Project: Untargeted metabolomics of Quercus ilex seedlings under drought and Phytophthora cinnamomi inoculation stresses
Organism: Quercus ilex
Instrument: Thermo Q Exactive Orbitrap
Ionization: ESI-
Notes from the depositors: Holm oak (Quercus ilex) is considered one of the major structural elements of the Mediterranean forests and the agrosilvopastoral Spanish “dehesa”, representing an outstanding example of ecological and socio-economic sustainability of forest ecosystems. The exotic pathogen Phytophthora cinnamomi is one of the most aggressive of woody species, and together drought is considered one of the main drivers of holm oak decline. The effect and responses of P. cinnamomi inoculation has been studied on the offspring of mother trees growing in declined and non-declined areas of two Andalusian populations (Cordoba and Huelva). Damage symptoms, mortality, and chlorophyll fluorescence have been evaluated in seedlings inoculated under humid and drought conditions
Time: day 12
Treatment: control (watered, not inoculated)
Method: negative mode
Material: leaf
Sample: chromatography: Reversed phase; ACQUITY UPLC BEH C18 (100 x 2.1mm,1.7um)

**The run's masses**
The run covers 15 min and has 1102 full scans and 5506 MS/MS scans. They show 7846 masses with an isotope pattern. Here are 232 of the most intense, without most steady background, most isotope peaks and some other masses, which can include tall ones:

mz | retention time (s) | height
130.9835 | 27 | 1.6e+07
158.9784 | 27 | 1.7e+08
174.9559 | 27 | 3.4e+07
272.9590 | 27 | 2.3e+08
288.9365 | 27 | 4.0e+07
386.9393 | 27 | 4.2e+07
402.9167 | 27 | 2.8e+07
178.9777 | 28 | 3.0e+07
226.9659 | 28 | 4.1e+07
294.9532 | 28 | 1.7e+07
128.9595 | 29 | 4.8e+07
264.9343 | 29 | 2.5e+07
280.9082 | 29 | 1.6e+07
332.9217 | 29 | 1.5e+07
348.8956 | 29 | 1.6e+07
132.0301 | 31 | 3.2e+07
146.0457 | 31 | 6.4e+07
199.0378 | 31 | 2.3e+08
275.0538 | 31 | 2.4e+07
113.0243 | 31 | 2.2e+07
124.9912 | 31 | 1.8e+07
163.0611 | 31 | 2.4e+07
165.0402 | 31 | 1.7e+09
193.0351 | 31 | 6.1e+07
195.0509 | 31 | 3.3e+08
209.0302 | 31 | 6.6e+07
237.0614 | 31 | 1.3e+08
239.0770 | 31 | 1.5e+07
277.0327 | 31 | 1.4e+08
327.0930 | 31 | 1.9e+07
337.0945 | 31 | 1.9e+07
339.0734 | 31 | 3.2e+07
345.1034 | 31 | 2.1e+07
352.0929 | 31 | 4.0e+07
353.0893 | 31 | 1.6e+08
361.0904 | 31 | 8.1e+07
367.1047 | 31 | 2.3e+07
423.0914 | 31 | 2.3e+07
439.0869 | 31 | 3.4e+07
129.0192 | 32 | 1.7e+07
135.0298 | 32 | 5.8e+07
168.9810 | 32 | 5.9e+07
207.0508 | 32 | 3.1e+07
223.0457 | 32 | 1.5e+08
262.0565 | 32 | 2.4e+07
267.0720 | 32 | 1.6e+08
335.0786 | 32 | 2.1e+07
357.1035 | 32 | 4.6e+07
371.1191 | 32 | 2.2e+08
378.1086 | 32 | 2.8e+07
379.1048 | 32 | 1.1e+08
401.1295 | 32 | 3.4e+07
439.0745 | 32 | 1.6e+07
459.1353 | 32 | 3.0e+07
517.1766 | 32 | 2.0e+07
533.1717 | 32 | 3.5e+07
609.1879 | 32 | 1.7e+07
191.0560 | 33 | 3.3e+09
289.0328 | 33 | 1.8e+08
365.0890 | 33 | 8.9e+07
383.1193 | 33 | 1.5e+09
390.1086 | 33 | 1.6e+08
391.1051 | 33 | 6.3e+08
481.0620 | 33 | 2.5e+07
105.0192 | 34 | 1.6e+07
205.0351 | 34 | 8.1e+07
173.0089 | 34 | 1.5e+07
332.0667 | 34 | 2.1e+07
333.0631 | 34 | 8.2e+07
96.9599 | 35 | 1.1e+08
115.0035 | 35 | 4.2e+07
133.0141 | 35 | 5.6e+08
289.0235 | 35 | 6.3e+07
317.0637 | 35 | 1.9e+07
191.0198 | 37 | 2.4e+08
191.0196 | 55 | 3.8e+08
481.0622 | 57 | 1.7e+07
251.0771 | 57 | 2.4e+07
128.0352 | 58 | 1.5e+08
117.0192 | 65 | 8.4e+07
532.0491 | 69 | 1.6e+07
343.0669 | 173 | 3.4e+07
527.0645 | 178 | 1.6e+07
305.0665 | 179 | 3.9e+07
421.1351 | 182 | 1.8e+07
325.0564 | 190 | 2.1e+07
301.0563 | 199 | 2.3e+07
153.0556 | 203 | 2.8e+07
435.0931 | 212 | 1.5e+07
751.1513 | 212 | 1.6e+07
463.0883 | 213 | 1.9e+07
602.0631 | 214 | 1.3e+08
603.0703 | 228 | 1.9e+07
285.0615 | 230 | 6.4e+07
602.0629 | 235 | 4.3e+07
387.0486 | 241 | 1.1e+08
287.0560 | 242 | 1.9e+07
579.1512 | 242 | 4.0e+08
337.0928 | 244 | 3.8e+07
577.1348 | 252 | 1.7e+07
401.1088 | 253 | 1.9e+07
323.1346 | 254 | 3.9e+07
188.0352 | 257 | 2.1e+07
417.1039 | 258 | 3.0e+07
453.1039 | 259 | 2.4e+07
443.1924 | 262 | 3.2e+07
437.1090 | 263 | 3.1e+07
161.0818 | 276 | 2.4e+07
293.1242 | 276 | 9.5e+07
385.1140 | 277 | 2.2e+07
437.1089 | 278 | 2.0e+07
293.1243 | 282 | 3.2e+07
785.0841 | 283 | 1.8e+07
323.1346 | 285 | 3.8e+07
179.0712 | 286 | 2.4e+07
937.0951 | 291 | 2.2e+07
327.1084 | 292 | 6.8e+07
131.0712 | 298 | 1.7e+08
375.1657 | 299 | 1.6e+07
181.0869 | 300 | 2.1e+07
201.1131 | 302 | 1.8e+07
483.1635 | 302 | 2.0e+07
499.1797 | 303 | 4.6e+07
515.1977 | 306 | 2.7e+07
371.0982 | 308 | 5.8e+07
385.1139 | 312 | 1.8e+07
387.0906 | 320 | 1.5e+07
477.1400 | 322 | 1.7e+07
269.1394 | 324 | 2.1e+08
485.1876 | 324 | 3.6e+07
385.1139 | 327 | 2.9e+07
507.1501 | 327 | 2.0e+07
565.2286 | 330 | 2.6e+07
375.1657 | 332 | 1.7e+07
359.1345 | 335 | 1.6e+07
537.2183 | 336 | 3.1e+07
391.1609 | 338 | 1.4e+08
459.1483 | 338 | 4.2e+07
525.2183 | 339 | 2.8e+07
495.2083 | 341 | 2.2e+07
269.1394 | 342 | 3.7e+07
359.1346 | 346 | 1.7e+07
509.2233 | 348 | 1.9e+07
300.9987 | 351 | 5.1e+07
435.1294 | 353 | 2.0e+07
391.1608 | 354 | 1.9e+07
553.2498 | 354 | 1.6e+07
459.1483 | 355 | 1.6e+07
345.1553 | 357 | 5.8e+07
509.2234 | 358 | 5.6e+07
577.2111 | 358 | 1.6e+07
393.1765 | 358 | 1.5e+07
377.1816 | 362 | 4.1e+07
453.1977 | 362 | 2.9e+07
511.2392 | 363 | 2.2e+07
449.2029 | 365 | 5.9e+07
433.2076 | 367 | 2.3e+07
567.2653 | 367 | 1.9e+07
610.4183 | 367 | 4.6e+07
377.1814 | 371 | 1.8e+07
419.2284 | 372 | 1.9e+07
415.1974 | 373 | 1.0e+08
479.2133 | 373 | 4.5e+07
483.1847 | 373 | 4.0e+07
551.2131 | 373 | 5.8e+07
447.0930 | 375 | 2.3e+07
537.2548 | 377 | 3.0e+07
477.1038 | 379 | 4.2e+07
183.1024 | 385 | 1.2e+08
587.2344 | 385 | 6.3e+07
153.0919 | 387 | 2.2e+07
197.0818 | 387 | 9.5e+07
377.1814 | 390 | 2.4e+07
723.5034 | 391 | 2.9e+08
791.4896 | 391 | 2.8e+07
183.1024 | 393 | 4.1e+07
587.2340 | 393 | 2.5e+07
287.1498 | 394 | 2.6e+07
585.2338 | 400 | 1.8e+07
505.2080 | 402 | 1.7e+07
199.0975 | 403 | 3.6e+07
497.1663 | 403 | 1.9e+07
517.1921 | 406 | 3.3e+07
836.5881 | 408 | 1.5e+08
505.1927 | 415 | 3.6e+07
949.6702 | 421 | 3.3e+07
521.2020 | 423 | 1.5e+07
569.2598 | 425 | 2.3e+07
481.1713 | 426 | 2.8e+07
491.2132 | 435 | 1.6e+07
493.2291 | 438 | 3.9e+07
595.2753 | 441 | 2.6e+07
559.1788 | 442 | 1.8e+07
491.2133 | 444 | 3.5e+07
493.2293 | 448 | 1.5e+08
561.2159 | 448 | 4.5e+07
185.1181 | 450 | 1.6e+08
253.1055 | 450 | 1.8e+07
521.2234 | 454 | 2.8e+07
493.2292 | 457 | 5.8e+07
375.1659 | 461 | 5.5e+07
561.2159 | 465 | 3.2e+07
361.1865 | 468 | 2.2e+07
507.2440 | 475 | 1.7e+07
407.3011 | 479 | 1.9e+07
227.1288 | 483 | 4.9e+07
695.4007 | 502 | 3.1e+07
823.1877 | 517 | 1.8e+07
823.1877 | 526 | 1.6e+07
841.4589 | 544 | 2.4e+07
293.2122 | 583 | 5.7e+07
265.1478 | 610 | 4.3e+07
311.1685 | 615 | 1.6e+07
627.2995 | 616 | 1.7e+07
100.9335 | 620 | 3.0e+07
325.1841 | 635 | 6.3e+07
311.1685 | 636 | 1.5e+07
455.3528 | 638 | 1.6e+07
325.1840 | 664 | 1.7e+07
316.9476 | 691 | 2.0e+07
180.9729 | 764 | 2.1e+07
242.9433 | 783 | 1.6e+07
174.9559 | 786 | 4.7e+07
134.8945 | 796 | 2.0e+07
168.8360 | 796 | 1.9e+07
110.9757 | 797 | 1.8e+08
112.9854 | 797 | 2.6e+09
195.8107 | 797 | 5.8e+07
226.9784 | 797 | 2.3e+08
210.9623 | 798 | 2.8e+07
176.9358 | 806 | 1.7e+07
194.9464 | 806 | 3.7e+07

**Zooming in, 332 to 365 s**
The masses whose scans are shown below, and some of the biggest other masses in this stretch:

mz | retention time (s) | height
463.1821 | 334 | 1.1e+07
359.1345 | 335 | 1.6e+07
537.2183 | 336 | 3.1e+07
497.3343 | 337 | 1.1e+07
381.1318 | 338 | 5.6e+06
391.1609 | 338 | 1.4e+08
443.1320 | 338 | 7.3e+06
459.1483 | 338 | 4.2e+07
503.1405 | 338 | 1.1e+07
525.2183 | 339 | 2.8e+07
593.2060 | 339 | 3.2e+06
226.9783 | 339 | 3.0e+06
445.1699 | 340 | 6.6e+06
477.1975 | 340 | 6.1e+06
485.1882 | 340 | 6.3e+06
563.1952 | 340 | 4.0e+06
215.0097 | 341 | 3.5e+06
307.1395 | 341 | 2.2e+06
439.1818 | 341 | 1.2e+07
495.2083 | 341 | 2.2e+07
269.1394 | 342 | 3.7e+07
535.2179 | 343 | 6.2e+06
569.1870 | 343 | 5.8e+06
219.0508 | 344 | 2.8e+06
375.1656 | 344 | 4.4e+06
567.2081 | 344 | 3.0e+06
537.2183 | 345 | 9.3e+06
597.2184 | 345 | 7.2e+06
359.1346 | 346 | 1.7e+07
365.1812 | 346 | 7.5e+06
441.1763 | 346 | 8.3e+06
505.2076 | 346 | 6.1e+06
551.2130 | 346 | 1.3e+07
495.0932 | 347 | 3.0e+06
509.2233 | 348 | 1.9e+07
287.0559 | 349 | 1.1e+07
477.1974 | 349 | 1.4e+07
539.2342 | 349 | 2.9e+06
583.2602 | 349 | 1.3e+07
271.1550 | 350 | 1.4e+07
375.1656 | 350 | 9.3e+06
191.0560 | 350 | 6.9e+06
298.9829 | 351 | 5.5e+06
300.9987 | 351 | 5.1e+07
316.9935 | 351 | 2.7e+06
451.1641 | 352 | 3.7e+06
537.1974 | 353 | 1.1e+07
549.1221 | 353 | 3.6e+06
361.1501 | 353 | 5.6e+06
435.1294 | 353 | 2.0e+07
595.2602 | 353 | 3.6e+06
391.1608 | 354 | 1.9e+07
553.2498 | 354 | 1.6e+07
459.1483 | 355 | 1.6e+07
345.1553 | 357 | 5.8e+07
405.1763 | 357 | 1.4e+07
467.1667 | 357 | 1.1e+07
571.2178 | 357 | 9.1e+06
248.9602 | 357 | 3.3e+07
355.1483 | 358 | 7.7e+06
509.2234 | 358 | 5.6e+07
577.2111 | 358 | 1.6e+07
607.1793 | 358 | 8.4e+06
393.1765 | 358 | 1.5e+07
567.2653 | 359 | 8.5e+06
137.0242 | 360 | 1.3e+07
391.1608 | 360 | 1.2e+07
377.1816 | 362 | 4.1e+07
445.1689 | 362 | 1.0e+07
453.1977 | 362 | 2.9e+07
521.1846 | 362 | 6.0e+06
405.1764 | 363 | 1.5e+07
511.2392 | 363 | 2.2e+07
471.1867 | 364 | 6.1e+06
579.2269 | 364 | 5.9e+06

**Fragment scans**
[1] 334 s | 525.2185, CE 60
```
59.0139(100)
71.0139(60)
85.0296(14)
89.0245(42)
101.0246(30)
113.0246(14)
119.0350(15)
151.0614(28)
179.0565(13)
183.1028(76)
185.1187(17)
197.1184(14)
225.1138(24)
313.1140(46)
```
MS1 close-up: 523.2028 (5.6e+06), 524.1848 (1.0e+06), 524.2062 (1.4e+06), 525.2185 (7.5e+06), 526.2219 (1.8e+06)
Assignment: Composition C22H37O14-; not identified further. Confidence 1.00.
Peak assignments:
313.1140 = C11H21O10-
225.1138 = C12H17O4-
197.1184 = C11H17O3-
185.1187 = C10H17O3-
183.1028 = C10H15O3-
179.0565 = C6H11O6-
151.0614 = C5H11O5-
119.0350 = C4H7O4-
113.0246 = C5H5O3-
101.0246 = C4H5O3-
89.0245 = C3H5O3-
85.0296 = C4H5O2-
71.0139 = C3H3O2-
59.0139 = C2H3O2-

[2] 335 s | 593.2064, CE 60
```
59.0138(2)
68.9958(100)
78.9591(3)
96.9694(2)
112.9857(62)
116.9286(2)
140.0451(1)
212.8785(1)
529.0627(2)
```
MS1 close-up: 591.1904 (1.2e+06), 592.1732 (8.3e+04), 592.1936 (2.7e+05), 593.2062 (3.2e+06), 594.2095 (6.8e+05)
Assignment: Ion formula probably C23H38NaO16-. This ion alone may not settle the call. Confidence 0.51.
Peak assignments:
112.9857 = C2H2NaO4-
68.9958 = CH2NaO2-

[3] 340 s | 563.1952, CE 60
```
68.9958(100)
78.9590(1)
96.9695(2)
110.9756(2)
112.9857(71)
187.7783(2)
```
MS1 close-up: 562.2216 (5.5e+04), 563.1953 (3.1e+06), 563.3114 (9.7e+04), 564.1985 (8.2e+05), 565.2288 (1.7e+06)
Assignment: Ion formula probably C22H36NaO15-. This ion alone may not settle the call. Confidence 0.77.
Peak assignments:
112.9857 = C2H2NaO4-
68.9958 = CH2NaO2-

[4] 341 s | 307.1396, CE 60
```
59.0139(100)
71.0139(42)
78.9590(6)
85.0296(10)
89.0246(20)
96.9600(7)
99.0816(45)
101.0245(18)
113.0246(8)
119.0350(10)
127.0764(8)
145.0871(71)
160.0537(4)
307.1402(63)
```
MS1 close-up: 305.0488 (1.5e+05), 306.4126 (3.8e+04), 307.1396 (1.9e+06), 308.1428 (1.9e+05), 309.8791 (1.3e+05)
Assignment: Composition C13H23O8-; not identified further. Confidence 1.00.
Peak assignments:
307.1402 = C13H23O8- precursor
145.0871 = C7H13O3- (loss of C6H10O5)
127.0764 = C7H11O2- (loss of C6H12O6)
119.0350 = C4H7O4- (loss of C9H16O4)
113.0246 = C5H5O3- (loss of C8H18O5)
101.0245 = C4H5O3-
99.0816 = C6H11O-
89.0246 = C3H5O3-
85.0296 = C4H5O2-
71.0139 = C3H3O2-
59.0139 = C2H3O2-

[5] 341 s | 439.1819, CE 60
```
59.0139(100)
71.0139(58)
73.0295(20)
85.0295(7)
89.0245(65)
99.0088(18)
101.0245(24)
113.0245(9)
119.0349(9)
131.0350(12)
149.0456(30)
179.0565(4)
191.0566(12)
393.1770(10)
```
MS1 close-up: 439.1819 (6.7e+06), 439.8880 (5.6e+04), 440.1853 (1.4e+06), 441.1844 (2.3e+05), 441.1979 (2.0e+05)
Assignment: Composition C18H31O12-; not identified further. Confidence 1.00.
Peak assignments:
393.1770 = C17H29O10- (loss of CH2O2)
191.0566 = C7H11O6-
179.0565 = C6H11O6-
149.0456 = C5H9O5-
131.0350 = C5H7O4-
119.0349 = C4H7O4-
113.0245 = C5H5O3-
101.0245 = C4H5O3-
99.0088 = C4H3O3-
89.0245 = C3H5O3-
85.0295 = C4H5O2-
73.0295 = C3H5O2-
71.0139 = C3H3O2-
59.0139 = C2H3O2-

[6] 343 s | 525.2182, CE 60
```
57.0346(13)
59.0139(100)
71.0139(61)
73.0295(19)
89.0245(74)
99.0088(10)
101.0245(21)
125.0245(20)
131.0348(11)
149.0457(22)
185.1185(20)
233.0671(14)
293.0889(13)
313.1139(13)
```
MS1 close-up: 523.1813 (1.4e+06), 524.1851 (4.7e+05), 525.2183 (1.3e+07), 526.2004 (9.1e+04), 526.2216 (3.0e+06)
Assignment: Ion C22H37O14-, likely [M+HCOO]- of C21H36O12; structure open. Confidence 0.94.
Peak assignments:
313.1139 = C11H21O10-
293.0889 = C11H17O9-
233.0671 = C9H13O7-
185.1185 = C10H17O3-
149.0457 = C5H9O5-
131.0348 = C5H7O4-
125.0245 = C6H5O3-
101.0245 = C4H5O3-
99.0088 = C4H3O3-
89.0245 = C3H5O3-
73.0295 = C3H5O2-
71.0139 = C3H3O2-
59.0139 = C2H3O2-
57.0346 = C3H5O-

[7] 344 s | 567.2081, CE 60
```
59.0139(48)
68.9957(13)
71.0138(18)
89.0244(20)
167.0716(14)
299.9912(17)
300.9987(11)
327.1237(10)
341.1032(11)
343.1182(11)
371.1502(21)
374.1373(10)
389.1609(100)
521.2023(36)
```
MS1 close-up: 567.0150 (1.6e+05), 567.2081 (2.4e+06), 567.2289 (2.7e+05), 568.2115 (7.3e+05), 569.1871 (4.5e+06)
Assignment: Composition C27H35O13-; not identified further. Confidence 1.00.
Peak assignments:
521.2023 = C26H33O11- (loss of CH2O2)
389.1609 = C21H25O7- (loss of C6H10O6)
374.1373 = C20H22O7-•
371.1502 = C21H23O6- (loss of C6H12O7)
343.1182 = C19H19O6-
341.1032 = C19H17O6-
327.1237 = C19H19O5-
167.0716 = C9H11O3-
89.0244 = C3H5O3-
71.0138 = C3H3O2-
59.0139 = C2H3O2-

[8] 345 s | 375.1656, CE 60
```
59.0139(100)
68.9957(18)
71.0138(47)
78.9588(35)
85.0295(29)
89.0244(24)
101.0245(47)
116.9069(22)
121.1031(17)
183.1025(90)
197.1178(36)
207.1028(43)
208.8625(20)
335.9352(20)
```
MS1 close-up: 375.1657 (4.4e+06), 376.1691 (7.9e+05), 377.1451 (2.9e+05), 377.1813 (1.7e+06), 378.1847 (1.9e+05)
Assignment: Composition C17H27O9-; not identified further. Confidence 0.98.
Peak assignments:
207.1028 = C12H15O3- (loss of C5H12O6)
197.1178 = C11H17O3- (loss of C6H10O6)
183.1025 = C10H15O3- (loss of C7H12O6)
121.1031 = C9H13-
101.0245 = C4H5O3-
89.0244 = C3H5O3-
85.0295 = C4H5O2-
71.0138 = C3H3O2-
59.0139 = C2H3O2-

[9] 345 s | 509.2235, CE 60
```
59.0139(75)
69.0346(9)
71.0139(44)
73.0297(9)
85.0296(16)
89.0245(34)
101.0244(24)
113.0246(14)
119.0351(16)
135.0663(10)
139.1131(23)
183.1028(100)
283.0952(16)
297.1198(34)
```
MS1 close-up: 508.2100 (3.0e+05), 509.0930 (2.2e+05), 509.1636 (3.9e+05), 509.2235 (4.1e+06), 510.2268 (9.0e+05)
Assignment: Composition C22H37O13-; not identified further. Confidence 1.00.
Peak assignments:
297.1198 = C11H21O9-
183.1028 = C10H15O3-
139.1131 = C9H15O-
135.0663 = C5H11O4-
119.0351 = C4H7O4-
113.0246 = C5H5O3-
101.0244 = C4H5O3-
89.0245 = C3H5O3-
85.0296 = C4H5O2-
73.0297 = C3H5O2-
71.0139 = C3H3O2-
69.0346 = C4H5O-
59.0139 = C2H3O2-

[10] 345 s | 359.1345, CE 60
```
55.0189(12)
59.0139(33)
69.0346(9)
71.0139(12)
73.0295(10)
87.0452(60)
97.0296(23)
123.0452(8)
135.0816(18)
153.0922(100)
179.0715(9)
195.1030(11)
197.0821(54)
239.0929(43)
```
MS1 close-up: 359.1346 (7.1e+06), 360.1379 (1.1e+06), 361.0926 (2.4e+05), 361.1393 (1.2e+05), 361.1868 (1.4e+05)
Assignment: Ion C16H23O9-, likely [M-H]- of C16H24O9; structure open. Confidence 0.98.
Peak assignments:
239.0929 = C12H15O5- (loss of C4H8O4)
197.0821 = C10H13O4- (loss of C6H10O5)
195.1030 = C11H15O3- (loss of C5H8O6)
179.0715 = C10H11O3- (loss of C6H12O6)
153.0922 = C9H13O2-
135.0816 = C9H11O-
123.0452 = C7H7O2-
97.0296 = C5H5O2-
87.0452 = C4H7O2-
73.0295 = C3H5O2-
71.0139 = C3H3O2-
69.0346 = C4H5O-
59.0139 = C2H3O2-
55.0189 = C3H3O-

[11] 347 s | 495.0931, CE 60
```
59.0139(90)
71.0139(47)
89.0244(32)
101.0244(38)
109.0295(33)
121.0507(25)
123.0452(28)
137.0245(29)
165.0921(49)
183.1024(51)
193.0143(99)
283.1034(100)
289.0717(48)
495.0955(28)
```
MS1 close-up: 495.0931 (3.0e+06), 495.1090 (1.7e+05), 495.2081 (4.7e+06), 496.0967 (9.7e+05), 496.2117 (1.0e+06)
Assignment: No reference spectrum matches. No confident formula. Low-mass fragments fit 165.0921 C10H13O2-, 123.0452 C7H7O2-, 121.0507 C4H9O4-, 109.0295 C6H5O2-, 101.0244 C4H5O3-, 89.0244 C3H5O3-, 71.0139 C3H3O2-, 59.0139 C2H3O2-. Often a marker: 89.0244 (lactate); isomers are possible. The spectrum may be mixed.

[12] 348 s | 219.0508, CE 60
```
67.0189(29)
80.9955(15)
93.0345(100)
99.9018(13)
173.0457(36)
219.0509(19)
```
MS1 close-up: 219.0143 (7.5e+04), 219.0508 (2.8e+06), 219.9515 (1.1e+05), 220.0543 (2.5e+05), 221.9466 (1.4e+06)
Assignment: Composition C8H11O7-; not identified further. Confidence 1.00.
Peak assignments:
219.0509 = C8H11O7- precursor
173.0457 = C7H9O5- (loss of CH2O2)
93.0345 = C6H5O- (loss of C2H6O6)
67.0189 = C4H3O- (loss of C4H8O6)

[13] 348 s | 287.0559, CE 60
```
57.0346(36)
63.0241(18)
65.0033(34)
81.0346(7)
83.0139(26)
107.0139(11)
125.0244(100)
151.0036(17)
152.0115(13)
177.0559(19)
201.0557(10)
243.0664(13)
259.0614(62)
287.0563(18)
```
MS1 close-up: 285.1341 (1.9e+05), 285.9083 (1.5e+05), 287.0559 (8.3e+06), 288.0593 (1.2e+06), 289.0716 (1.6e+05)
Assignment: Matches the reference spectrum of Dihydrokaempferol. Formula C15H12O6, ion [M-H]-, structure c1(O)cc(O)c2c(c1)OC(c1ccc(O)cc1)C(O)C2=O.
Peak assignments:
287.0563 = C15H11O6- precursor
259.0614 = C14H11O5- (loss of CO)
243.0664 = C14H11O4- (loss of CO2)
201.0557 = C12H9O3- (loss of C3H2O3)
152.0115 = C7H4O4-•
125.0244 = C6H5O3- (loss of C9H6O3)
83.0139 = C4H3O2-
81.0346 = C5H5O-
65.0033 = C4HO-
63.0241 = C5H3-
57.0346 = C3H5O-

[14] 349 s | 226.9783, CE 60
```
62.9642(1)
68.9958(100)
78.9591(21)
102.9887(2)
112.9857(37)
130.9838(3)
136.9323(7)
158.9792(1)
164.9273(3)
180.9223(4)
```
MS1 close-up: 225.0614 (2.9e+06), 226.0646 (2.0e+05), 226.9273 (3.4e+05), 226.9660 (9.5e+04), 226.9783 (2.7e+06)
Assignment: Composition C4HF6O4-; not identified further. Confidence 0.98.
Peak assignments:
112.9857 = C2F3O2- (loss of C2HF3O2)
68.9958 = CF3- (loss of C3HF3O4)

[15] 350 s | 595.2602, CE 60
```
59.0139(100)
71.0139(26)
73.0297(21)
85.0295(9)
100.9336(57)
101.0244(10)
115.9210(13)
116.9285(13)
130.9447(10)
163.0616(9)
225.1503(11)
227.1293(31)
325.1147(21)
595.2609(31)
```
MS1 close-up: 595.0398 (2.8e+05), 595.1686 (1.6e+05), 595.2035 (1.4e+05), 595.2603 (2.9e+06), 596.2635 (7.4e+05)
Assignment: Ion C26H43O15-, likely [M-H]- of C26H44O15; structure open. Confidence 0.98.
Peak assignments:
595.2609 = C26H43O15- precursor
325.1147 = C12H21O10-
227.1293 = C12H19O4-
225.1503 = C13H21O3-
163.0616 = C6H11O5-
101.0244 = C4H5O3-
85.0295 = C4H5O2-
73.0297 = C3H5O2-
71.0139 = C3H3O2-
59.0139 = C2H3O2-

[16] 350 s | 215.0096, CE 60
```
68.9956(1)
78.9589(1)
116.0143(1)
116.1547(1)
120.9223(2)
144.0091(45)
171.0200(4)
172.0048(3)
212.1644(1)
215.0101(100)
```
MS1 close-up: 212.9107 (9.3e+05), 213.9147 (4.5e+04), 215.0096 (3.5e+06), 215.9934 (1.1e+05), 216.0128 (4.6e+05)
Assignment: Ion C10H3N2O4-, likely [M-H]- of C10H4N2O4; structure open. Confidence 0.99.
Possible structures for C10H4N2O4 [M-H]- (probability):
0.49 pyrrolo[3,4-f]isoindole-1,3,5,7-tetrone, O=c1[nH]c(=O)c2cc3c(=O)[nH]c(=O)c3cc12
0.11 pyrrolo[3,4-e]isoindole-1,3,6,8-tetrone, O=c1[nH]c(=O)c2c1ccc1c(=O)[nH]c(=O)c12
0.04 3,5-diiminofuro[3,4-f][2]benzofuran-1,7-dione, N=c1oc(=O)c2cc3c(=O)oc(=N)c3cc12
0.36 other

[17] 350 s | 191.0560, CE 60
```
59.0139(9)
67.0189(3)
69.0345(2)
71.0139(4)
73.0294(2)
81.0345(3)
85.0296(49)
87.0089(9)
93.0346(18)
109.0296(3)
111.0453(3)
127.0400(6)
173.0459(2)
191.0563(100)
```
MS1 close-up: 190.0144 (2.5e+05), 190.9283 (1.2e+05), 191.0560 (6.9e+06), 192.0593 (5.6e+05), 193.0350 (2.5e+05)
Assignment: Neutral formula C7H12O6 ([M-H]-); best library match Quinic acid, SMILES O=C(O)C1(O)CC(O)C(O)C(O)C1. Regioisomers cannot be ruled out by MS2.
Peak assignments:
191.0563 = C7H11O6- precursor
173.0459 = C7H9O5- (loss of H2O)
127.0400 = C6H7O3- (loss of CH2O2 + H2O)
111.0453 = C6H7O2- (loss of CH4O4)
109.0296 = C6H5O2-
93.0346 = C6H5O-
87.0089 = C3H3O3- (loss of C4H8O3)
85.0296 = C4H5O2- (loss of C3H6O4)
81.0345 = C5H5O- (loss of C2H6O5)
73.0294 = C3H5O2- (loss of C4H6O4)
71.0139 = C3H3O2- (loss of C4H8O4)
69.0345 = C4H5O- (loss of C3H6O5)
67.0189 = C4H3O- (loss of C3H8O5)
59.0139 = C2H3O2- acetate or sugar cross-ring ion

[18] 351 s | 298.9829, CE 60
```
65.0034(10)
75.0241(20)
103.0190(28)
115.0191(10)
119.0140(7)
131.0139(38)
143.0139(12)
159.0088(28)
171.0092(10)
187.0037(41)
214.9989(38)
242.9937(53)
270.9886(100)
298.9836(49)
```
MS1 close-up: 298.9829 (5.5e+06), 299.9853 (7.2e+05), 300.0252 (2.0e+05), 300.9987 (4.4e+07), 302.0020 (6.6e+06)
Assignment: Composition C14H3O8-; not identified further. Confidence 0.99.

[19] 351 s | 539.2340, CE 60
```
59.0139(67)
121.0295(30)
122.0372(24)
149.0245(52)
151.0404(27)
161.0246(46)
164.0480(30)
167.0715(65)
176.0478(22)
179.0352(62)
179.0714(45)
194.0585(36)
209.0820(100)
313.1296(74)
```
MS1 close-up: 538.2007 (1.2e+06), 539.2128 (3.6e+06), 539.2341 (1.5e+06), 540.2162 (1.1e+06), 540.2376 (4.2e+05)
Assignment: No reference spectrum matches. Ranked ion formulas (unconfirmed): C23H39O14- 0.96. Assuming C23H39O14-: fragments: 313.1296 C15H21O7-, 209.0820 C11H13O4-, 179.0714 C10H11O3-, 179.0352 C9H7O4-, 167.0715 C9H11O3-, 161.0246 C9H5O3-, 151.0404 C8H7O3-, 149.0245 C8H5O3-, 121.0295 C7H5O2-, 59.0139 C2H3O2-. The spectrum may be mixed.

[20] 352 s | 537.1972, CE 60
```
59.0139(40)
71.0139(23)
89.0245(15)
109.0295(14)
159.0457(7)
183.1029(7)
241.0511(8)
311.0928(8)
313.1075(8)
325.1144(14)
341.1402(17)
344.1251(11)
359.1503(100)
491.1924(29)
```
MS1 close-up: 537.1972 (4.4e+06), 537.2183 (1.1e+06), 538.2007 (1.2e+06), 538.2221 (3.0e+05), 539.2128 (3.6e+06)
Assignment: Composition C26H33O12-; not identified further. Confidence 1.00. Likely class: Lignan glycosides.
Peak assignments:
491.1924 = C25H31O10- (loss of CH2O2)
359.1503 = C20H23O6- (loss of C6H10O6)
341.1402 = C20H21O5- (loss of C6H12O7)
325.1144 = C12H21O10-
313.1075 = C18H17O5-
311.0928 = C18H15O5-
241.0511 = C14H9O4-
183.1029 = C10H15O3-
159.0457 = C10H7O2-
109.0295 = C6H5O2-
89.0245 = C3H5O3-
71.0139 = C3H3O2-
59.0139 = C2H3O2-

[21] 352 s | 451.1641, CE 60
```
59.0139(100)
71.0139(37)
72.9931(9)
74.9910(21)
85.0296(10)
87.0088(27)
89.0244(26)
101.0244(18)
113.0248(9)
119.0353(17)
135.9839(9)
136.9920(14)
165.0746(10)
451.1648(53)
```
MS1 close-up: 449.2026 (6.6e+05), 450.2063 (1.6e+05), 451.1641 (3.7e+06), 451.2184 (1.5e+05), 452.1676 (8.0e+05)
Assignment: Level 4: C19H32O10S | [M-H]-.
Peak assignments:
451.1648 = C19H31O10S- precursor
165.0746 = C10H13S-
136.9920 = C3H5O4S-
119.0353 = C4H7O4-
113.0248 = C5H5O3-
101.0244 = C4H5O3-
89.0244 = C3H5O3-
87.0088 = C3H3O3-
85.0296 = C4H5O2-
74.9910 = C2H3OS-
72.9931 = C2HO3-
71.0139 = C3H3O2-
59.0139 = C2H3O2-

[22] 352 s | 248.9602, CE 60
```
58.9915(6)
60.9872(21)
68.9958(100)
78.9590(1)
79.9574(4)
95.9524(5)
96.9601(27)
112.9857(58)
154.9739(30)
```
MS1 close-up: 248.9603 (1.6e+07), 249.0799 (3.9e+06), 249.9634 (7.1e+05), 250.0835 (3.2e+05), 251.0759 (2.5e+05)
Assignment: Composition C4F6NaO4-; not identified further. This ion alone may not settle the call. Confidence 0.96.
Peak assignments:
154.9739 = C2F4NaO2- (loss of C2F2O2)
112.9857 = C2F3O2- (loss of C2F3NaO2)
68.9958 = CF3- (loss of C3F3NaO4)

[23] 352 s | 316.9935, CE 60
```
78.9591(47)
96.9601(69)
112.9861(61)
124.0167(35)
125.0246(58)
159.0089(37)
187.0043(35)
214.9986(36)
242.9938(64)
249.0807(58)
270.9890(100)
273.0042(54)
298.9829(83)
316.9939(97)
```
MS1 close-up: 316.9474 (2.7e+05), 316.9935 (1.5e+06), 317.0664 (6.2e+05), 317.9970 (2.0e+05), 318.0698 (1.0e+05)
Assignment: Composition C14H5O9-; not identified further.

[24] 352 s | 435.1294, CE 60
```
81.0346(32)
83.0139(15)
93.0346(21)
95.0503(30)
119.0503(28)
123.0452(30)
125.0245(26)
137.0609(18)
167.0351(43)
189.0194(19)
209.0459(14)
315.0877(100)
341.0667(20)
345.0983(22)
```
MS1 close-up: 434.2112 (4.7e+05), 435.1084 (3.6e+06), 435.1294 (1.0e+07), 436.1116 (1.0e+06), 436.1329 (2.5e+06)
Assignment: Level 2: Nothofagin | C21H24O10 | [M-H]- | O=C(CCc1ccc(O)cc1)c1c(O)cc(O)c(C2OC(CO)C(O)C(O)C2O)c1O.
Peak assignments:
345.0983 = C18H17O7- (loss of C3H6O3)
315.0877 = C17H15O6- (loss of C4H8O4)
209.0459 = C10H9O5-
167.0351 = C8H7O4-
137.0609 = C8H9O2-
125.0245 = C6H5O3-
123.0452 = C7H7O2-
119.0503 = C8H7O- from *CCc1ccc(O)cc1
95.0503 = C6H7O-
93.0346 = C6H5O- from *c1ccc(O)cc1
83.0139 = C4H3O2-
81.0346 = C5H5O-

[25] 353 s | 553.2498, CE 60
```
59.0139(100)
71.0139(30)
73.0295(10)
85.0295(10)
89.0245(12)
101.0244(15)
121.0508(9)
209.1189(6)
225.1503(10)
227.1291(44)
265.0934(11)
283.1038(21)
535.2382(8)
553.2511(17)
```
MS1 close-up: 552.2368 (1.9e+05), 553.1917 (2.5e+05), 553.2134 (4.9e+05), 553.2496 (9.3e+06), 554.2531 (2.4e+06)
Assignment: Composition C24H41O14-; not identified further. Confidence 0.99.
Peak assignments:
553.2511 = C24H41O14- precursor
283.1038 = C10H19O9-
265.0934 = C10H17O8-
227.1291 = C12H19O4-
225.1503 = C13H21O3-
209.1189 = C12H17O3-
121.0508 = C4H9O4-
101.0244 = C4H5O3-
89.0245 = C3H5O3-
85.0295 = C4H5O2-
73.0295 = C3H5O2-
71.0139 = C3H3O2-
59.0139 = C2H3O2-

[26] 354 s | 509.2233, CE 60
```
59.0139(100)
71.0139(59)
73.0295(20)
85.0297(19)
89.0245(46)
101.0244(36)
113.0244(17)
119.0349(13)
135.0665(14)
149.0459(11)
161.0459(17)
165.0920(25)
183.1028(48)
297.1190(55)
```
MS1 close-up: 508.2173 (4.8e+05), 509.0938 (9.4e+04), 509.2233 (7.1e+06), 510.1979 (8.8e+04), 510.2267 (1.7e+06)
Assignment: Composition C22H37O13-; not identified further. Confidence 1.00.
Peak assignments:
297.1190 = C11H21O9-
183.1028 = C10H15O3-
165.0920 = C10H13O2-
161.0459 = C6H9O5-
149.0459 = C5H9O5-
135.0665 = C5H11O4-
119.0349 = C4H7O4-
113.0244 = C5H5O3-
101.0244 = C4H5O3-
89.0245 = C3H5O3-
85.0297 = C4H5O2-
73.0295 = C3H5O2-
71.0139 = C3H3O2-
59.0139 = C2H3O2-

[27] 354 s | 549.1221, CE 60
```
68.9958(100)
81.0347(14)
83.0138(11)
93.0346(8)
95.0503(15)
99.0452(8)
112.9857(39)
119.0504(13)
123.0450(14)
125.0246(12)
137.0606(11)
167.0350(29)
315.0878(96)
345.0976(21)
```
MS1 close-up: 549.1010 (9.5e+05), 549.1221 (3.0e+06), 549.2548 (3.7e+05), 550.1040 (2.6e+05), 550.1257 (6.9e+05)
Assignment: Appears at about the same time as scan 24, and together they fit one molecule, C21H24O10, as [M-H]- there and [M+CF3COO]- here. That would make the ion C23H24F3O12-.
Peak assignments:
345.0976 = C18H17O7-
167.0350 = C8H7O4-
137.0606 = C8H9O2-
125.0246 = C6H5O3-
123.0450 = C7H7O2-
119.0504 = C8H7O-
112.9857 = C2F3O2-
99.0452 = C5H7O2-
95.0503 = C6H7O-
93.0346 = C6H5O-
83.0138 = C4H3O2-
81.0347 = C5H5O-
68.9958 = CF3-

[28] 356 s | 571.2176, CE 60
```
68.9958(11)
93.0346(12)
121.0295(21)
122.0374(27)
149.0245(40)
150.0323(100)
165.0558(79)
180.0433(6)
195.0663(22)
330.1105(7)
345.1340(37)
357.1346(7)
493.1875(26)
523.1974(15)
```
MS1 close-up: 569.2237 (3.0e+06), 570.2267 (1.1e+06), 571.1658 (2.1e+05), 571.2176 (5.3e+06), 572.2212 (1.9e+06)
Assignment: Ion C30H35O11-, likely [M-H]- of C30H36O11; structure open. Confidence 0.99.
Peak assignments:
523.1974 = C29H31O9- (loss of CH4O2)
493.1875 = C28H29O8- (loss of C2H6O3)
357.1346 = C20H21O6-
345.1340 = C19H21O6-
195.0663 = C10H11O4-
165.0558 = C9H9O3-
150.0323 = C8H6O3-•
149.0245 = C8H5O3-
122.0374 = C7H6O2-•
121.0295 = C7H5O2-
93.0346 = C6H5O-

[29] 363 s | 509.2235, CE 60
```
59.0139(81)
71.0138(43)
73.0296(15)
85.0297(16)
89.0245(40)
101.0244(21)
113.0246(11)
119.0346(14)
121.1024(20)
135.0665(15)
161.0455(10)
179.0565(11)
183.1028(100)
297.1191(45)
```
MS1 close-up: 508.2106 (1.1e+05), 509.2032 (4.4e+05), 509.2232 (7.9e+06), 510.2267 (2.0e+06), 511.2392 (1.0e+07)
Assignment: Composition C22H37O13-; not identified further. Confidence 1.00.
Peak assignments:
297.1191 = C11H21O9-
183.1028 = C10H15O3-
179.0565 = C6H11O6-
161.0455 = C6H9O5-
135.0665 = C5H11O4-
121.1024 = C9H13-
119.0346 = C4H7O4-
113.0246 = C5H5O3-
101.0244 = C4H5O3-
89.0245 = C3H5O3-
85.0297 = C4H5O2-
73.0296 = C3H5O2-
71.0138 = C3H3O2-
59.0139 = C2H3O2-

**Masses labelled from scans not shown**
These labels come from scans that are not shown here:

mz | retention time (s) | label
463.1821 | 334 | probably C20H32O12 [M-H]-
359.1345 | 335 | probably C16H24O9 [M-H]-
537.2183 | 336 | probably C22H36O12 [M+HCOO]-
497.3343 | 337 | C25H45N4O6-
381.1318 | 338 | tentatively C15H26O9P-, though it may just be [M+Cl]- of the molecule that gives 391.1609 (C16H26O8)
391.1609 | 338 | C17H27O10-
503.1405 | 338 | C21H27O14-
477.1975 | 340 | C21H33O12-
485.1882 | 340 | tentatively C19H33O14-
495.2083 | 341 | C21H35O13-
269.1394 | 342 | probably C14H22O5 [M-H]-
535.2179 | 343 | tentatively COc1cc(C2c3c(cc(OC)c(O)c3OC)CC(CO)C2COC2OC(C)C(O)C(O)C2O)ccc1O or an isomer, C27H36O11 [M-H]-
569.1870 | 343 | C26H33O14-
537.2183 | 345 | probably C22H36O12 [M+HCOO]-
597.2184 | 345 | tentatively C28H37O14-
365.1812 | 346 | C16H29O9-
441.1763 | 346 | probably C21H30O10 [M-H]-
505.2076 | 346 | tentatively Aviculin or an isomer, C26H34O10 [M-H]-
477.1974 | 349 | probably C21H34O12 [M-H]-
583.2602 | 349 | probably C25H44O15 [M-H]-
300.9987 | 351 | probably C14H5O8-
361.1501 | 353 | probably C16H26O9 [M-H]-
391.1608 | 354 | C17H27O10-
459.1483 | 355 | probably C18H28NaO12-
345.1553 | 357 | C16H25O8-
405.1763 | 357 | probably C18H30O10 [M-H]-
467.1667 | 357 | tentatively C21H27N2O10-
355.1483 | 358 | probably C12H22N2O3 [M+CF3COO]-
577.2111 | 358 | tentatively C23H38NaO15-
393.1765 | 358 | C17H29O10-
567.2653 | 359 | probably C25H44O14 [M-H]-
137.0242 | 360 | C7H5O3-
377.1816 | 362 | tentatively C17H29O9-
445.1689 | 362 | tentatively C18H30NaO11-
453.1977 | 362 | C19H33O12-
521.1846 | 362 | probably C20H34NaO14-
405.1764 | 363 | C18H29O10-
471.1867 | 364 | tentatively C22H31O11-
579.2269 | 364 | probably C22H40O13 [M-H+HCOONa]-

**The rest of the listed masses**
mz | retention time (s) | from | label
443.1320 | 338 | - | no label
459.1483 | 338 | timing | probably [M+HCOO+HCOONa]- of the molecule that gives 391.1609 (C16H26O8)
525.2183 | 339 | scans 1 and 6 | probably C21H36O12 [M+HCOO]-
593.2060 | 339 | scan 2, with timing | probably [M+HCOO+HCOONa]- of the molecule that gives 525.2183 (C21H36O12)
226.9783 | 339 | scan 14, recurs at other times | C4HF6O4- (perhaps background, or a peak's tail)
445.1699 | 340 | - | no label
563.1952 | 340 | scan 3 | tentatively C22H36NaO15-
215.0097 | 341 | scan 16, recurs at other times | probably C10H4N2O4 [M-H]- (perhaps background, or a peak's tail)
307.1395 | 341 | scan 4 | C13H23O8-
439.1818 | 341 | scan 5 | C18H31O12-
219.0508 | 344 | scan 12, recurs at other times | C8H11O7- (perhaps background, or a peak's tail)
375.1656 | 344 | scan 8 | C17H27O9-
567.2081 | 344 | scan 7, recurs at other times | C27H35O13- (perhaps background, or a peak's tail)
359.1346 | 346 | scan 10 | probably C16H24O9 [M-H]-
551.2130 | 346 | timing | probably [M+HCOO]- of the molecule that gives 505.2076 (tentatively Aviculin or an isomer)
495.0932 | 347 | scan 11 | no label
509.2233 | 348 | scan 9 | C22H37O13-
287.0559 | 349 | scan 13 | putatively Dihydrokaempferol, C15H12O6 [M-H]-
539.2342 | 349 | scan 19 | no label
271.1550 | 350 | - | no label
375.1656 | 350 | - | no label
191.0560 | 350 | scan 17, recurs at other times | putatively Quinic acid, C7H12O6 [M-H]- (perhaps background, or a peak's tail)
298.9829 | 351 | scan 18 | C14H3O8-
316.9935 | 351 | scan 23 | probably C14H5O9-
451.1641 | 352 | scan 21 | probably C19H32O10S [M-H]-
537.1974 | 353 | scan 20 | C26H33O12-
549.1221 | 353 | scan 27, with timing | probably [M+CF3COO]- of the molecule that gives 435.1294 (putatively Nothofagin)
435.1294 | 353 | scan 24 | putatively Nothofagin, C21H24O10 [M-H]-
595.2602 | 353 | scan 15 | probably C26H44O15 [M-H]-
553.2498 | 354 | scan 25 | C24H41O14-
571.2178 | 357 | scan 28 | probably C30H36O11 [M-H]-
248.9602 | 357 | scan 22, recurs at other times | probably C4F6NaO4- (perhaps background, or a peak's tail)
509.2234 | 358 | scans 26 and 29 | C22H37O13-
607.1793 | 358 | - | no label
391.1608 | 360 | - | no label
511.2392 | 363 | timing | probably [M-H]- of the molecule that gives 579.2269 (C22H40O13)

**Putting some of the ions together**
- At 338 s, 2 masses probably come from one molecule, C16H26O8: 391.1609 [M+HCOO]- and 459.1483 [M+HCOO+HCOONa]-.
- At 339 s, 2 masses probably come from one molecule, C21H36O12: 525.2183 [M+HCOO]- and 593.2060 [M+HCOO+HCOONa]-.
- At 346 s, 2 masses probably come from one molecule, tentatively Aviculin or an isomer (C26H34O10): 505.2076 [M-H]- and 551.2130 [M+HCOO]-.
- At 353 s, 2 masses probably come from one molecule, putatively Nothofagin (C21H24O10): 435.1294 [M-H]- and 549.1221 [M+CF3COO]-.
- At 364 s, 2 masses probably come from one molecule, C22H40O13: 579.2269 [M-H+HCOONa]- and 511.2392 [M-H]-.